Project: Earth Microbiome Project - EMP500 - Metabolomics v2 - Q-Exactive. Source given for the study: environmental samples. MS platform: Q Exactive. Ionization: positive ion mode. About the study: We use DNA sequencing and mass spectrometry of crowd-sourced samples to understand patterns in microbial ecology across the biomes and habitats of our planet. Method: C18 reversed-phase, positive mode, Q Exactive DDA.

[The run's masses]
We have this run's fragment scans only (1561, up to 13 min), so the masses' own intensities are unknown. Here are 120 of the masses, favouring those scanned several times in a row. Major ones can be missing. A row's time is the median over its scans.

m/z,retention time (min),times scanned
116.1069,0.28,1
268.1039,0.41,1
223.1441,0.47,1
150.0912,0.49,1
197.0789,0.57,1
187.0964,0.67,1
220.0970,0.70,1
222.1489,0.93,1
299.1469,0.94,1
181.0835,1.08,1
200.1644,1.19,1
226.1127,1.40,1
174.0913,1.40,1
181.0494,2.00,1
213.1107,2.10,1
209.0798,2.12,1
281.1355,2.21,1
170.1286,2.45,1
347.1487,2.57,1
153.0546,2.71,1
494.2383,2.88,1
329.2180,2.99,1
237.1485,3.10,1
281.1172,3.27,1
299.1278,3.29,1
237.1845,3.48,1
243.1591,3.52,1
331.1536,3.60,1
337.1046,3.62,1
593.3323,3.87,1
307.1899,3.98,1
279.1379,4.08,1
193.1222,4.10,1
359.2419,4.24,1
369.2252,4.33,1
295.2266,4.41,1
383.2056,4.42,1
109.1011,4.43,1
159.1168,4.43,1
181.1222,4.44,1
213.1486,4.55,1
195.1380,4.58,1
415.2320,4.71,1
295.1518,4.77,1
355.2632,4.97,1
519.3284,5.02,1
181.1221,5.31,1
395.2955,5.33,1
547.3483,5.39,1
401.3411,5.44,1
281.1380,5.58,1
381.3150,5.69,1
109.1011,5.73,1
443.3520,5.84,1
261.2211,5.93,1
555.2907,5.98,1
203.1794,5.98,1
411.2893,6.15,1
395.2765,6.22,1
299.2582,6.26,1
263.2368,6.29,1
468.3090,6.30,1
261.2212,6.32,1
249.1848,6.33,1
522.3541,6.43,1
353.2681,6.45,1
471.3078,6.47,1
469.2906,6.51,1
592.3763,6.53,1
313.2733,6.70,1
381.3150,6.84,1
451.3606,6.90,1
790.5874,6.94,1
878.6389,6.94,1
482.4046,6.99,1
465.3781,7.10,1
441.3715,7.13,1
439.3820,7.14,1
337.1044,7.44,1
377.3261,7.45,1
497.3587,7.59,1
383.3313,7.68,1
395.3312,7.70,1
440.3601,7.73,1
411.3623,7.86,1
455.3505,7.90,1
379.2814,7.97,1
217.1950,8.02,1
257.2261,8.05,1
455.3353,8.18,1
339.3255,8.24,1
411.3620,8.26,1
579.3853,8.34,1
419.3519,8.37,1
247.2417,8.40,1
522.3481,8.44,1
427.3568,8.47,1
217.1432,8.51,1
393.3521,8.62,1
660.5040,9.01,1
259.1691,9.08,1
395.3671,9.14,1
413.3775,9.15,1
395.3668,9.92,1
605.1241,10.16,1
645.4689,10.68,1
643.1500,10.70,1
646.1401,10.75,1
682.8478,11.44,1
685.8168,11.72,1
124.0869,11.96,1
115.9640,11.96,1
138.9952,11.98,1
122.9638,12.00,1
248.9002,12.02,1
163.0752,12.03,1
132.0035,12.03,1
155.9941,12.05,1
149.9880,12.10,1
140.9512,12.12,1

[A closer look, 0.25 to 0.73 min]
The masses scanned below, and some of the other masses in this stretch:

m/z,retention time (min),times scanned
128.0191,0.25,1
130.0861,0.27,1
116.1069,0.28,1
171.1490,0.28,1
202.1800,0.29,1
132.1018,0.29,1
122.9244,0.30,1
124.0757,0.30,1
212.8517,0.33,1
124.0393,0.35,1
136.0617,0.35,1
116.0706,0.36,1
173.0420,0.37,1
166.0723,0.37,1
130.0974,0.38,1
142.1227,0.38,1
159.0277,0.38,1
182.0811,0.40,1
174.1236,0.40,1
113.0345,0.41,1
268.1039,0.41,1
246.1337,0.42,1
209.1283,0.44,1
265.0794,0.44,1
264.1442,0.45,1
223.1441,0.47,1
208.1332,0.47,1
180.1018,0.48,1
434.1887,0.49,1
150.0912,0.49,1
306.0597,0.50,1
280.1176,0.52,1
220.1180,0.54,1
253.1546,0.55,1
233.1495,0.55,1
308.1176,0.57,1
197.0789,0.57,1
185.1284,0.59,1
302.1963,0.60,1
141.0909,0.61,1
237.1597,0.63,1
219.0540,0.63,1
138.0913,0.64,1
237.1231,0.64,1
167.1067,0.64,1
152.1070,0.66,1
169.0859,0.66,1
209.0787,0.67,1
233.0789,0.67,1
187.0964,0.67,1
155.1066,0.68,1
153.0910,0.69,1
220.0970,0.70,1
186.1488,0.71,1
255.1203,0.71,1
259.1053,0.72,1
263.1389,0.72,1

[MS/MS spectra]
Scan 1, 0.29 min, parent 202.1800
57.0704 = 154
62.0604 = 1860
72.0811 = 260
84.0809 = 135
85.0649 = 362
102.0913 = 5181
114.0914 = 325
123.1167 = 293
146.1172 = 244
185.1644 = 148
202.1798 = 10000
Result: 4-Hydroxy-1-(2-hydroxyethyl)-2,2,6,6-tetramethylpiperidine, C11H23NO2, [M+H]+, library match (level 2). SMILES CC1(C)CC(O)CC(C)(C)N1CCO Stereochemistry is not determined.
Annotated peaks: 62.0604 = C2H8NO+ | 84.0809 = C5H10N+ tetrahydropyridinium (piperidine type) | 85.0649 = C5H9O+ | 102.0913 = C5H12NO+ | 123.1167 = C9H15+ | 146.1172 = C7H16NO2+ | 202.1798 = C11H24NO2+ precursor

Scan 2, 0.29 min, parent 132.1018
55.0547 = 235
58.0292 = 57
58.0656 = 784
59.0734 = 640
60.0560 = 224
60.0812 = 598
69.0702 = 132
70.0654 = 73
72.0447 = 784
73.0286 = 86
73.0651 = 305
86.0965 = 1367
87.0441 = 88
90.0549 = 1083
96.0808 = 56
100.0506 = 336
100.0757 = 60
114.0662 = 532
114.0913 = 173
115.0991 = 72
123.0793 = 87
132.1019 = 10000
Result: Likely formula C6H13NO2 ([M+H]+, ion C6H14NO2+). Confidence 0.75.
Annotated peaks: 55.0547 = C4H7+ | 58.0292 = C2H4NO+ | 58.0656 = C3H8N+ | 60.0812 = C3H10N+ | 69.0702 = C5H9+ | 70.0654 = C4H8N+ | 72.0447 = C3H6NO+ | 73.0286 = C3H5O2+ | 73.0651 = C4H9O+ | 86.0965 = C5H12N+ | 87.0441 = C4H7O2+ | 90.0549 = C3H8NO2+ | 96.0808 = C6H10N+ | 100.0757 = C5H10NO+ | 114.0913 = C6H12NO+ | 132.1019 = C6H14NO2+ precursor

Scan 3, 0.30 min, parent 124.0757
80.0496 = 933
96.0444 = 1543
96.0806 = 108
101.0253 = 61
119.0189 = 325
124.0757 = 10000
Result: Likely formula C7H9NO ([M+H]+, ion C7H10NO+). Confidence 0.98.
Annotated peaks: 80.0496 = C5H6N+ | 96.0444 = C5H6NO+ | 96.0806 = C6H10N+ | 124.0757 = C7H10NO+ precursor
Possible structures for C7H9NO [M+H]+ (probability): 1-Ethyl-1H-pyrrole-2-carbaldehyde, CCn1cccc1C=O: 0.37 | 5,6,7,8-tetrahydropyrrolizin-3-one, O=C1C=CC2CCCN12: 0.05 | none of these: 0.58

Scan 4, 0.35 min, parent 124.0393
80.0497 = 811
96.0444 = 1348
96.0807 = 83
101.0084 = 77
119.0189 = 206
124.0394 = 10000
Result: Likely formula C6H5NO2 ([M+H]+, ion C6H6NO2+). Confidence 0.98.
Annotated peaks: 80.0497 = C5H6N+ | 96.0444 = C5H6NO+ | 124.0394 = C6H6NO2+ precursor
Possible structures for C6H5NO2 [M+H]+ (probability): nicotinic acid, O=C(O)c1cccnc1: 0.41 | Isonicotinic acid, O=C(O)c1ccncc1: 0.13 | none of these: 0.46

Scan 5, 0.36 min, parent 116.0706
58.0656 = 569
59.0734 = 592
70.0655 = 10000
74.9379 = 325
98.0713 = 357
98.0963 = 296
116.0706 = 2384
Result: Ion formula C5H10NO2+; adduct and structure open. Confidence 1.00.
Annotated peaks: 58.0656 = C3H8N+ | 70.0655 = C4H8N+ | 116.0706 = C5H10NO2+ precursor

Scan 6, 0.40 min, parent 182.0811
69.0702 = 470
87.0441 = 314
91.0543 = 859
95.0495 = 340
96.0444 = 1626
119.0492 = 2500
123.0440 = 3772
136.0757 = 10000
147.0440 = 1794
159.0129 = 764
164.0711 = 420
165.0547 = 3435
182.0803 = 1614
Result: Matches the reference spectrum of Tyrosine. Formula C9H11NO3, ion [M+H]+, structure NC(Cc1ccc(O)cc1)C(=O)O.
Annotated peaks: 91.0543 = C7H7+ | 95.0495 = C6H7O+ | 119.0492 = C8H7O+ | 123.0440 = C7H7O2+ | 136.0757 = C8H10NO+ | 147.0440 = C9H7O2+ | 165.0547 = C9H9O3+ | 182.0803 = C9H12NO3+ precursor

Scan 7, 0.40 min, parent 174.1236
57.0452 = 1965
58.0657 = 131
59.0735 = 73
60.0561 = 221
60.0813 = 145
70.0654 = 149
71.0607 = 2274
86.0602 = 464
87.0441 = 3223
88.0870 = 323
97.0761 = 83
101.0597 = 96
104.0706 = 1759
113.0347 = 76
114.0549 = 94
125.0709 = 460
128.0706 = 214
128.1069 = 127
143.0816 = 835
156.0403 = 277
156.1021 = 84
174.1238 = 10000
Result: Likely formula C7H15N3O2 ([M+H]+, ion C7H16N3O2+). Confidence 0.99. Likely class: Carboxylic acids and derivatives.
Annotated peaks: 57.0452 = C2H5N2+ | 58.0657 = C3H8N+ | 60.0813 = C3H10N+ | 70.0654 = C4H8N+ | 71.0607 = C3H7N2+ | 86.0602 = C4H8NO+ | 87.0441 = C4H7O2+ | 88.0870 = C3H10N3+ | 104.0706 = C4H10NO2+ | 125.0709 = C6H9N2O+ | 128.0706 = C6H10NO2+ | 143.0816 = C6H11N2O2+ | 174.1238 = C7H16N3O2+ precursor
Possible structures for C7H15N3O2 [M+H]+ (probability): CN=C(NC)NCCCC(=O)O (in silico): 0.21 | none of these: 0.79

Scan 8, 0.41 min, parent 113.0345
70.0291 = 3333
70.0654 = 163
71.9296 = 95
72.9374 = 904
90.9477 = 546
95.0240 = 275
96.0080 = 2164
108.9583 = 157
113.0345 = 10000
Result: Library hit: Uracil; C4H4N2O2; [M+H]+; O=c1cc[nH]c(=O)[nH]1.
Annotated peaks: 70.0291 = C3H4NO+ | 95.0240 = C4H3N2O+ | 96.0080 = C4H2NO2+ | 113.0345 = C4H5N2O2+ precursor

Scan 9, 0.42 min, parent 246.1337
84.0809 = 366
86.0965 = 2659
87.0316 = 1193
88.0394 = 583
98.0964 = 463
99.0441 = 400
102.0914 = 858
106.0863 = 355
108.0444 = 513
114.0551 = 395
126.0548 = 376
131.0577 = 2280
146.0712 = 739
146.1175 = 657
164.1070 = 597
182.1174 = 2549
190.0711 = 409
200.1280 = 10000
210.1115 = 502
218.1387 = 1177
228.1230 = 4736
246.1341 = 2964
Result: Ion formula C11H20NO5+; adduct and structure open. Confidence 1.00.
Annotated peaks: 86.0965 = C5H12N+ | 88.0394 = C3H6NO2+ | 98.0964 = C6H12N+ | 99.0441 = C5H7O2+ | 102.0914 = C5H12NO+ | 108.0444 = C6H6NO+ | 146.1175 = C7H16NO2+ | 164.1070 = C10H14NO+ | 182.1174 = C10H16NO2+ | 190.0711 = C7H12NO5+ | 200.1280 = C10H18NO3+ | 210.1115 = C11H16NO3+ | 218.1387 = C10H20NO4+ | 228.1230 = C11H18NO4+ | 246.1341 = C11H20NO5+ precursor

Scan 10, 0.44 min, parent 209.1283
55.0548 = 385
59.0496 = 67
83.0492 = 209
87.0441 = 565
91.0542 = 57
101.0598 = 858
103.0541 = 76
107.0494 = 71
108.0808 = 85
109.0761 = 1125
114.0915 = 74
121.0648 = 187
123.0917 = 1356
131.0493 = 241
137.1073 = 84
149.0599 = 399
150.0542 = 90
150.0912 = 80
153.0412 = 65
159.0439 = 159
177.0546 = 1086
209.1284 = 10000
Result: Ion formula C11H17N2O2+; adduct and structure open. Confidence 0.90.
Annotated peaks: 55.0548 = C4H7+ | 59.0496 = C3H7O+ | 83.0492 = C5H7O+ | 87.0441 = C4H7O2+ | 91.0542 = C7H7+ | 101.0598 = C5H9O2+ | 103.0541 = C8H7+ | 107.0494 = C7H7O+ | 108.0808 = C7H10N+ | 109.0761 = C6H9N2+ | 114.0915 = C6H12NO+ | 121.0648 = C8H9O+ | 123.0917 = C7H11N2+ | 131.0493 = C9H7O+ | 137.1073 = C8H13N2+ | 149.0599 = C9H9O2+ | 150.0542 = C8H8NO2+ | 150.0912 = C9H12NO+ | 209.1284 = C11H17N2O2+ precursor

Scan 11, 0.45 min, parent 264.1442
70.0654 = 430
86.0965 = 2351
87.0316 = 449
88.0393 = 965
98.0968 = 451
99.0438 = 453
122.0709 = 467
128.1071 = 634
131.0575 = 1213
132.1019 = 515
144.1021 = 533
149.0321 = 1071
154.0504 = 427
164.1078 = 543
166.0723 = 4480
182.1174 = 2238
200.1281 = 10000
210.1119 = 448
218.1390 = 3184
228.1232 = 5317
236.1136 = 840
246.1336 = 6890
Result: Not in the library, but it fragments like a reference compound (CC(C)CC(NC(C=O)C(O)C(O)C(O)CO)C(=O)O) offset by -30.0106 = -CH2O. (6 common, 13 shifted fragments) Formula C11H21NO6, [M+H]+. The link is tentative.
Annotated peaks: 86.0965 = C5H12N+ | 88.0393 = C3H6NO2+ | 98.0968 = C6H12N+ | 99.0438 = C5H7O2+ | 128.1071 = C7H14NO+ | 132.1019 = C6H14NO2+ | 144.1021 = C7H14NO2+ | 164.1078 = C10H14NO+ | 182.1174 = C10H16NO2+ | 200.1281 = C10H18NO3+ | 210.1119 = C11H16NO3+ | 218.1390 = C10H20NO4+ | 228.1232 = C11H18NO4+ | 246.1336 = C11H20NO5+

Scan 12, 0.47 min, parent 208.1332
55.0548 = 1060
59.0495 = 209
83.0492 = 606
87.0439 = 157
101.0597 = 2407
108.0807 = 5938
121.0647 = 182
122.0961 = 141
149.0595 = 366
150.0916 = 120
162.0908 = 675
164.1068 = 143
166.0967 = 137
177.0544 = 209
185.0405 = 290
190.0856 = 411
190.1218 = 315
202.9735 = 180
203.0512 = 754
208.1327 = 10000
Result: Ion formula C12H18NO2+; adduct and structure open. Confidence 0.99.
Annotated peaks: 55.0548 = C4H7+ | 83.0492 = C5H7O+ | 101.0597 = C5H9O2+ | 108.0807 = C7H10N+ | 149.0595 = C9H9O2+ | 162.0908 = C10H12NO+ | 190.1218 = C12H16NO+ | 208.1327 = C12H18NO2+ precursor

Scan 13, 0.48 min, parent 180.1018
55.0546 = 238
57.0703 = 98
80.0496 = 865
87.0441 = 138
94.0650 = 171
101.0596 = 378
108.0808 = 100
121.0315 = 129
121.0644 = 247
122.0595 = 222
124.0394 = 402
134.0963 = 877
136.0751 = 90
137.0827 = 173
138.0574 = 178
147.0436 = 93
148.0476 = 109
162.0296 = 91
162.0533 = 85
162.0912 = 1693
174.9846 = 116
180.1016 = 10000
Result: Likely formula C10H13NO2 ([M+H]+, ion C10H14NO2+). Confidence 0.82.
Annotated peaks: 55.0546 = C4H7+ | 57.0703 = C4H9+ | 80.0496 = C5H6N+ | 87.0441 = C4H7O2+ | 94.0650 = C6H8N+ | 101.0596 = C5H9O2+ | 108.0808 = C7H10N+ | 121.0644 = C8H9O+ | 122.0595 = C7H8NO+ | 124.0394 = C6H6NO2+ | 134.0963 = C9H12N+ | 136.0751 = C8H10NO+ | 137.0827 = C8H11NO+• | 162.0912 = C10H12NO+ | 180.1016 = C10H14NO2+ precursor

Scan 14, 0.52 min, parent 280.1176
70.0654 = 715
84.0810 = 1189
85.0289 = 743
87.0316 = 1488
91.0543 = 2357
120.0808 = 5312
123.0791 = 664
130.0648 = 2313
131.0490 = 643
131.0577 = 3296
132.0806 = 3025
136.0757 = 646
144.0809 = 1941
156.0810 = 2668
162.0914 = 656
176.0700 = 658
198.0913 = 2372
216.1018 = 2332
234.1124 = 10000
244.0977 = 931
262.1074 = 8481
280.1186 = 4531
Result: Ion formula C14H18NO5+; adduct and structure open. Confidence 0.99.
Annotated peaks: 70.0654 = C4H8N+ | 84.0810 = C5H10N+ | 85.0289 = C4H5O2+ | 91.0543 = C7H7+ | 120.0808 = C8H10N+ | 130.0648 = C9H8N+ | 131.0490 = C9H7O+ | 132.0806 = C9H10N+ | 136.0757 = C8H10NO+ | 144.0809 = C10H10N+ | 156.0810 = C11H10N+ | 162.0914 = C10H12NO+ | 176.0700 = C10H10NO2+ | 198.0913 = C13H12NO+ | 216.1018 = C13H14NO2+ | 234.1124 = C13H16NO3+ | 262.1074 = C14H16NO4+ | 280.1186 = C14H18NO5+ precursor
Possible structures for C14H19NO6 [M+H-H2O]+ (probability): O=C(O)C(Cc1ccccc1)NCC(=O)C(O)C(O)CO: 0.27 | O=C(O)C(Cc1ccccc1)NCC1(O)OCC(O)C1O: 0.11 | none of these: 0.62

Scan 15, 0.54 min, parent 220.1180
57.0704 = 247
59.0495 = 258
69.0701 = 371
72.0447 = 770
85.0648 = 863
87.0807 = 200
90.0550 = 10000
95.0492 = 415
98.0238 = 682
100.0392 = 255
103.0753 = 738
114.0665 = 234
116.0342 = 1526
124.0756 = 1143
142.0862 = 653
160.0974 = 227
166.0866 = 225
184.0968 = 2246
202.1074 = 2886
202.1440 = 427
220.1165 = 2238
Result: Putatively pantothenic acid (C9H17NO5, [M+H]+): CC(C)(CO)C(O)C(=O)NCCC(=O)O Regioisomers cannot be ruled out by MS2.
Annotated peaks: 57.0704 = C4H9+ | 59.0495 = C3H7O+ | 69.0701 = C5H9+ | 72.0447 = C3H6NO+ | 85.0648 = C5H9O+ | 87.0807 = C5H11O+ | 90.0550 = C3H8NO2+ | 95.0492 = C6H7O+ | 98.0238 = C4H4NO2+ | 100.0392 = C4H6NO2+ | 103.0753 = C5H11O2+ from *C(O)C(C)(C)CO | 116.0342 = C4H6NO3+ from *C(=O)NCCC(=O)O | 124.0756 = C7H10NO+ | 142.0862 = C7H12NO2+ | 160.0974 = C7H14NO3+ from *CNC(=O)C(O)C(C)(C)CO | 166.0866 = C9H12NO2+ | 184.0968 = C9H14NO3+ | 202.1074 = C9H16NO4+ | 220.1165 = C9H18NO5+ precursor

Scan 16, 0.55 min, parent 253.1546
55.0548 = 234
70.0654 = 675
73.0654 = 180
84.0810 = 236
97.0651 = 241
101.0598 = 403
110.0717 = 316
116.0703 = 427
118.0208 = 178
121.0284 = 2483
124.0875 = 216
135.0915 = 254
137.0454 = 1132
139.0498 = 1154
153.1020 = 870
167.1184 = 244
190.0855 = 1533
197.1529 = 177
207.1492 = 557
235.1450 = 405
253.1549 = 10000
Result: Best ion formula, uncertain: C13H21N2O3+. Confidence 0.86.
Annotated peaks: 55.0548 = C4H7+ | 70.0654 = C4H8N+ | 73.0654 = C4H9O+ | 84.0810 = C5H10N+ | 97.0651 = C6H9O+ | 101.0598 = C5H9O2+ | 116.0703 = C5H10NO2+ | 121.0284 = C7H5O2+ | 135.0915 = C8H11N2+ | 139.0498 = C6H7N2O2+ | 153.1020 = C8H13N2O+ | 167.1184 = C9H15N2O+ | 190.0855 = C11H12NO2+ | 197.1529 = C12H21O2+ | 207.1492 = C12H19N2O+ | 253.1549 = C13H21N2O3+ precursor

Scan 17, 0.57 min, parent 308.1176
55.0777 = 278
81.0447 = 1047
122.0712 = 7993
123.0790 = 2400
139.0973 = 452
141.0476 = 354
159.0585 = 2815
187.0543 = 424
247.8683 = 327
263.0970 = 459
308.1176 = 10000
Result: Ion formula C13H18N5O2S+; adduct and structure open. Confidence 0.91.
Annotated peaks: 81.0447 = C4H5N2+ | 122.0712 = C6H8N3+ | 123.0790 = C6H9N3+• | 139.0973 = C6H11N4+ | 141.0476 = C6H9N2S+ | 159.0585 = C6H11N2OS+ | 187.0543 = C7H11N2O2S+ | 263.0970 = C12H15N4OS+ | 308.1176 = C13H18N5O2S+ precursor

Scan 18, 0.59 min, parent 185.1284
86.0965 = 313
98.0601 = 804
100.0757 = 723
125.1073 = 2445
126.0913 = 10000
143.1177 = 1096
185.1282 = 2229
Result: Ion formula C9H17N2O2+; adduct and structure open. Confidence 1.00.
Annotated peaks: 98.0601 = C5H8NO+ | 100.0757 = C5H10NO+ | 125.1073 = C7H13N2+ | 126.0913 = C7H12NO+ | 143.1177 = C7H15N2O+ | 185.1282 = C9H17N2O2+ precursor

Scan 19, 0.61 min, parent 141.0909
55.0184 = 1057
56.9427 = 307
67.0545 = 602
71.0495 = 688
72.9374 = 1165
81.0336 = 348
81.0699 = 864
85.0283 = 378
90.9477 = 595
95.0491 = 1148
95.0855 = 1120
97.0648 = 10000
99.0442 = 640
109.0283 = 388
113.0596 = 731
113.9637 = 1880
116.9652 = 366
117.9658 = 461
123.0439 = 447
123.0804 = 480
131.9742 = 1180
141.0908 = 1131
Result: Ion formula C8H13O2+; adduct and structure open. Confidence 0.99.
Annotated peaks: 55.0184 = C3H3O+ | 67.0545 = C5H7+ | 71.0495 = C4H7O+ | 81.0699 = C6H9+ | 95.0491 = C6H7O+ | 95.0855 = C7H11+ | 97.0648 = C6H9O+ | 99.0442 = C5H7O2+ | 113.0596 = C6H9O2+ | 123.0804 = C8H11O+ | 141.0908 = C8H13O2+ precursor

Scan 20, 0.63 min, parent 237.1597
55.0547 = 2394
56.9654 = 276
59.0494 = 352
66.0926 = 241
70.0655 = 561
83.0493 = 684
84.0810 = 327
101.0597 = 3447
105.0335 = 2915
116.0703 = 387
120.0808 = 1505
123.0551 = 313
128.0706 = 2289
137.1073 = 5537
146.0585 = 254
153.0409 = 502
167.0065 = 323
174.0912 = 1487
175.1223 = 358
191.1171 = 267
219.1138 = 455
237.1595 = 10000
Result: Ion formula C13H21N2O2+; adduct and structure open. Confidence 0.98.
Annotated peaks: 55.0547 = C4H7+ | 59.0494 = C3H7O+ | 70.0655 = C4H8N+ | 83.0493 = C5H7O+ | 84.0810 = C5H10N+ | 101.0597 = C5H9O2+ | 105.0335 = C7H5O+ | 116.0703 = C5H10NO2+ | 120.0808 = C8H10N+ | 123.0551 = C6H7N2O+ | 128.0706 = C6H10NO2+ | 137.1073 = C8H13N2+ | 174.0912 = C11H12NO+ | 175.1223 = C11H15N2+ | 191.1171 = C11H15N2O+ | 237.1595 = C13H21N2O2+ precursor

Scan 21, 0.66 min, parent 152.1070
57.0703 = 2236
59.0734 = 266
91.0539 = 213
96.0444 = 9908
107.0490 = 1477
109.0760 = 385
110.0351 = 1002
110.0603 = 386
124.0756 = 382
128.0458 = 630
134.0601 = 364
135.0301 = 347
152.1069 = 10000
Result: Ion formula C9H14NO+; adduct and structure open. Confidence 0.99.
Annotated peaks: 57.0703 = C4H9+ | 96.0444 = C5H6NO+ | 107.0490 = C7H7O+ | 152.1069 = C9H14NO+ precursor

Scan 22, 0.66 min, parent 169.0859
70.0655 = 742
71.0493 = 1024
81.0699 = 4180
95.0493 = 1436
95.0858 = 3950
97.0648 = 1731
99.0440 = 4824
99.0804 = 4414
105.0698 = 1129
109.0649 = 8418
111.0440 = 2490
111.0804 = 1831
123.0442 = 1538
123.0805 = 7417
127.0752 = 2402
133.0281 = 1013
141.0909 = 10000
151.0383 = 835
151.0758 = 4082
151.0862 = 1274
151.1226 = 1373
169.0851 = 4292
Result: Ion formula C9H13O3+; adduct and structure open. Confidence 1.00.
Annotated peaks: 71.0493 = C4H7O+ | 81.0699 = C6H9+ | 95.0493 = C6H7O+ | 95.0858 = C7H11+ | 97.0648 = C6H9O+ | 99.0440 = C5H7O2+ | 99.0804 = C6H11O+ | 105.0698 = C8H9+ | 109.0649 = C7H9O+ | 111.0440 = C6H7O2+ | 111.0804 = C7H11O+ | 123.0442 = C7H7O2+ | 123.0805 = C8H11O+ | 127.0752 = C7H11O2+ | 141.0909 = C8H13O2+ | 151.0758 = C9H11O2+ | 169.0851 = C9H13O3+ precursor
Possible structures (probability): 4,7-dioxononanoic acid, CCC(=O)CCC(=O)CCC(=O)O as [M+H-H2O]+: 0.07 | Epoxyoxophorone, CC1(C)CC(=O)C2OC2(C)C1=O as [M+H]+: 0.04 | none of these: 0.89

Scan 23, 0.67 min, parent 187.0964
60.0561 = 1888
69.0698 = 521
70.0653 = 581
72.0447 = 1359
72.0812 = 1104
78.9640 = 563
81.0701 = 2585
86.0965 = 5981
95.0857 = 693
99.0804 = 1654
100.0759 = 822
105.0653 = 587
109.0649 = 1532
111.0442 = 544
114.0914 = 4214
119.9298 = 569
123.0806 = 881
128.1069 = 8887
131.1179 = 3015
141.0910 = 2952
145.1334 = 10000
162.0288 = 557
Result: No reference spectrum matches. No formula scored well. Precursor loses CH2O2 to 141.0910. Low-mass fragments fit 141.0910 C8H13O2+, 123.0806 C8H11O+, 114.0914 C6H12NO+, 111.0442 C6H7O2+, 109.0649 C7H9O+, 99.0804 C6H11O+, 95.0857 C7H11+, 81.0701 C6H9+, 70.0653 C4H8N+, 69.0698 C5H9+.

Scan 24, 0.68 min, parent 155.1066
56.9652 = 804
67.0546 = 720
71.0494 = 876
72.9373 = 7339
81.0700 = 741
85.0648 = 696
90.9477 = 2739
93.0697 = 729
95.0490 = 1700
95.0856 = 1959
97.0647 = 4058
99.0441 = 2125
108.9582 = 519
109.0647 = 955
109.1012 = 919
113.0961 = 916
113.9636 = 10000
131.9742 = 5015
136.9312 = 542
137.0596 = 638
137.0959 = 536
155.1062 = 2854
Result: Likely formula C9H14O2 ([M+H]+, ion C9H15O2+). Some main peaks are unassigned, so the spectrum may be mixed.

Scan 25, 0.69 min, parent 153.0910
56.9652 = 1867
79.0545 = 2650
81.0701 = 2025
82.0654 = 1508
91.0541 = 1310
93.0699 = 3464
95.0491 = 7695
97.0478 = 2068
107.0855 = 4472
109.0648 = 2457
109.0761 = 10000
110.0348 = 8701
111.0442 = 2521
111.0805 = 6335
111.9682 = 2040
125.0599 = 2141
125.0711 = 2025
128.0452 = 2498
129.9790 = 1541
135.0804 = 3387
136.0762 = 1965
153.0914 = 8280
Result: Ion formula C9H13O2+; adduct and structure open. Confidence 0.98.
Annotated peaks: 79.0545 = C6H7+ | 81.0701 = C6H9+ | 91.0541 = C7H7+ | 93.0699 = C7H9+ | 95.0491 = C6H7O+ | 107.0855 = C8H11+ | 109.0648 = C7H9O+ | 111.0442 = C6H7O2+ | 111.0805 = C7H11O+ | 125.0599 = C7H9O2+ | 135.0804 = C9H11O+ | 153.0914 = C9H13O2+ precursor
Possible structures for C9H12O2 [M+H]+ (probability): CC1C(=O)C(C)C2C=CC1O2: 0.07 | 4-methylbicyclo[2.2.2]octane-2,6-dione, CC12CCC(C(=O)C1)C(=O)C2: 0.03 | 6,6-dimethylbicyclo[3.1.1]heptane-2,4-dione, CC1(C)C2CC1C(=O)CC2=O: 0.03 | none of these: 0.87

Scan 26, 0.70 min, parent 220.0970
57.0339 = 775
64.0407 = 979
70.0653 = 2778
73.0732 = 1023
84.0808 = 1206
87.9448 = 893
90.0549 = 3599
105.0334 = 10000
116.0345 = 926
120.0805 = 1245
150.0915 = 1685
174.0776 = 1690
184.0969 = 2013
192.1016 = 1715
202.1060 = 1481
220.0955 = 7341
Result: Best ion formula, uncertain: C12H14NO3+. Confidence 0.65.
Annotated peaks: 57.0339 = C3H5O+ | 70.0653 = C4H8N+ | 84.0808 = C5H10N+ | 90.0549 = C3H8NO2+ | 105.0334 = C7H5O+ | 116.0345 = C4H6NO3+ | 120.0805 = C8H10N+ | 150.0915 = C9H12NO+ | 192.1016 = C11H14NO2+ | 220.0955 = C12H14NO3+ precursor

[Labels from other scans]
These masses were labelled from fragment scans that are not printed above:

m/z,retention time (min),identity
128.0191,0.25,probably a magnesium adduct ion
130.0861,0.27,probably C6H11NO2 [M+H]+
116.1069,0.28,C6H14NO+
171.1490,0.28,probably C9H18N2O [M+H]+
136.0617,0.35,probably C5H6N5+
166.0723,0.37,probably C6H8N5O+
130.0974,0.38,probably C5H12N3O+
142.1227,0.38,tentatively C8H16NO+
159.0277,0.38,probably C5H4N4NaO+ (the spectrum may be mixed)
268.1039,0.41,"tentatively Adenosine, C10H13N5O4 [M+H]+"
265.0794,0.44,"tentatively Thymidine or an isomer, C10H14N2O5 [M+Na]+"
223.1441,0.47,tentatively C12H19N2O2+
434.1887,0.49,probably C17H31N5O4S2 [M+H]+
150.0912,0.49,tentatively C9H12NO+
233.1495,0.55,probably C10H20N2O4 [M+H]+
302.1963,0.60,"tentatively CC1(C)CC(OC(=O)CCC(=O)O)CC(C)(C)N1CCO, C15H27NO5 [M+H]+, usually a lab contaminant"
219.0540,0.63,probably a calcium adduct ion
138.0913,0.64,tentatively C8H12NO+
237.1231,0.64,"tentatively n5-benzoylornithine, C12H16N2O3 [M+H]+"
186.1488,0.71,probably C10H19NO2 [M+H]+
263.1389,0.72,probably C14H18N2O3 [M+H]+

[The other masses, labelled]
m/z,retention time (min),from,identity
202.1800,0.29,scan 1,"putatively 4-Hydroxy-1-(2-hydroxyethyl)-2,2,6,6-tetramethylpiperidine, C11H23NO2 [M+H]+, usually a lab contaminant"
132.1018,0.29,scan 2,probably C6H13NO2 [M+H]+
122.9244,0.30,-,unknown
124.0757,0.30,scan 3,probably C7H9NO [M+H]+
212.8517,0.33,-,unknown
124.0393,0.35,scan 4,probably C6H5NO2 [M+H]+
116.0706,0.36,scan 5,C5H10NO2+
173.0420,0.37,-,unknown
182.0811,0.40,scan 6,"putatively Tyrosine, C9H11NO3 [M+H]+"
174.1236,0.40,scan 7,probably C7H15N3O2 [M+H]+
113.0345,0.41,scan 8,"putatively Uracil, C4H4N2O2 [M+H]+"
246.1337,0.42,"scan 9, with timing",probably [M+H-H2O]+ of the molecule that gives 264.1442 (C11H21NO6)
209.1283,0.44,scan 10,C11H17N2O2+
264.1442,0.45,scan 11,probably C11H21NO6 [M+H]+
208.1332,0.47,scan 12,C12H18NO2+
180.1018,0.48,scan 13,probably C10H13NO2 [M+H]+
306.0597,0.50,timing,probably [M+K]+ of the molecule that gives 268.1039 (tentatively Adenosine)
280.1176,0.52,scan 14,C14H18NO5+
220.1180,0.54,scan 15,"putatively pantothenic acid, C9H17NO5 [M+H]+"
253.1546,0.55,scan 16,tentatively C13H21N2O3+
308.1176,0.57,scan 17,C13H18N5O2S+
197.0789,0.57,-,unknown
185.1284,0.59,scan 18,C9H17N2O2+
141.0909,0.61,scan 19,C8H13O2+
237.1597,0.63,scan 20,C13H21N2O2+
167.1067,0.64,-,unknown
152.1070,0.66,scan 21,C9H14NO+
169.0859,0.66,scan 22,C9H13O3+
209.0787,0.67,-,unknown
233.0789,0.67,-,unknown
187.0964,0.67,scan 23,unknown
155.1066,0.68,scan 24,probably C9H14O2 [M+H]+ (the spectrum may be mixed)
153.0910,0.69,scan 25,C9H13O2+
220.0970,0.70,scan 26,tentatively C12H14NO3+
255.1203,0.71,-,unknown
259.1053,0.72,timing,probably [M+Na]+ of the molecule that gives 237.1231 (tentatively n5-benzoylornithine)

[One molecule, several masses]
- At 0.41 min, 2 masses probably come from one molecule, tentatively Adenosine (C10H13N5O4): 268.1039 [M+H]+ and 306.0597 [M+K]+.
- At 0.45 min, 2 masses probably come from one molecule, C11H21NO6: 264.1442 [M+H]+ and 246.1337 [M+H-H2O]+.
- At 0.64 min, 2 masses probably come from one molecule, tentatively n5-benzoylornithine (C12H16N2O3): 237.1231 [M+H]+ and 259.1053 [M+Na]+.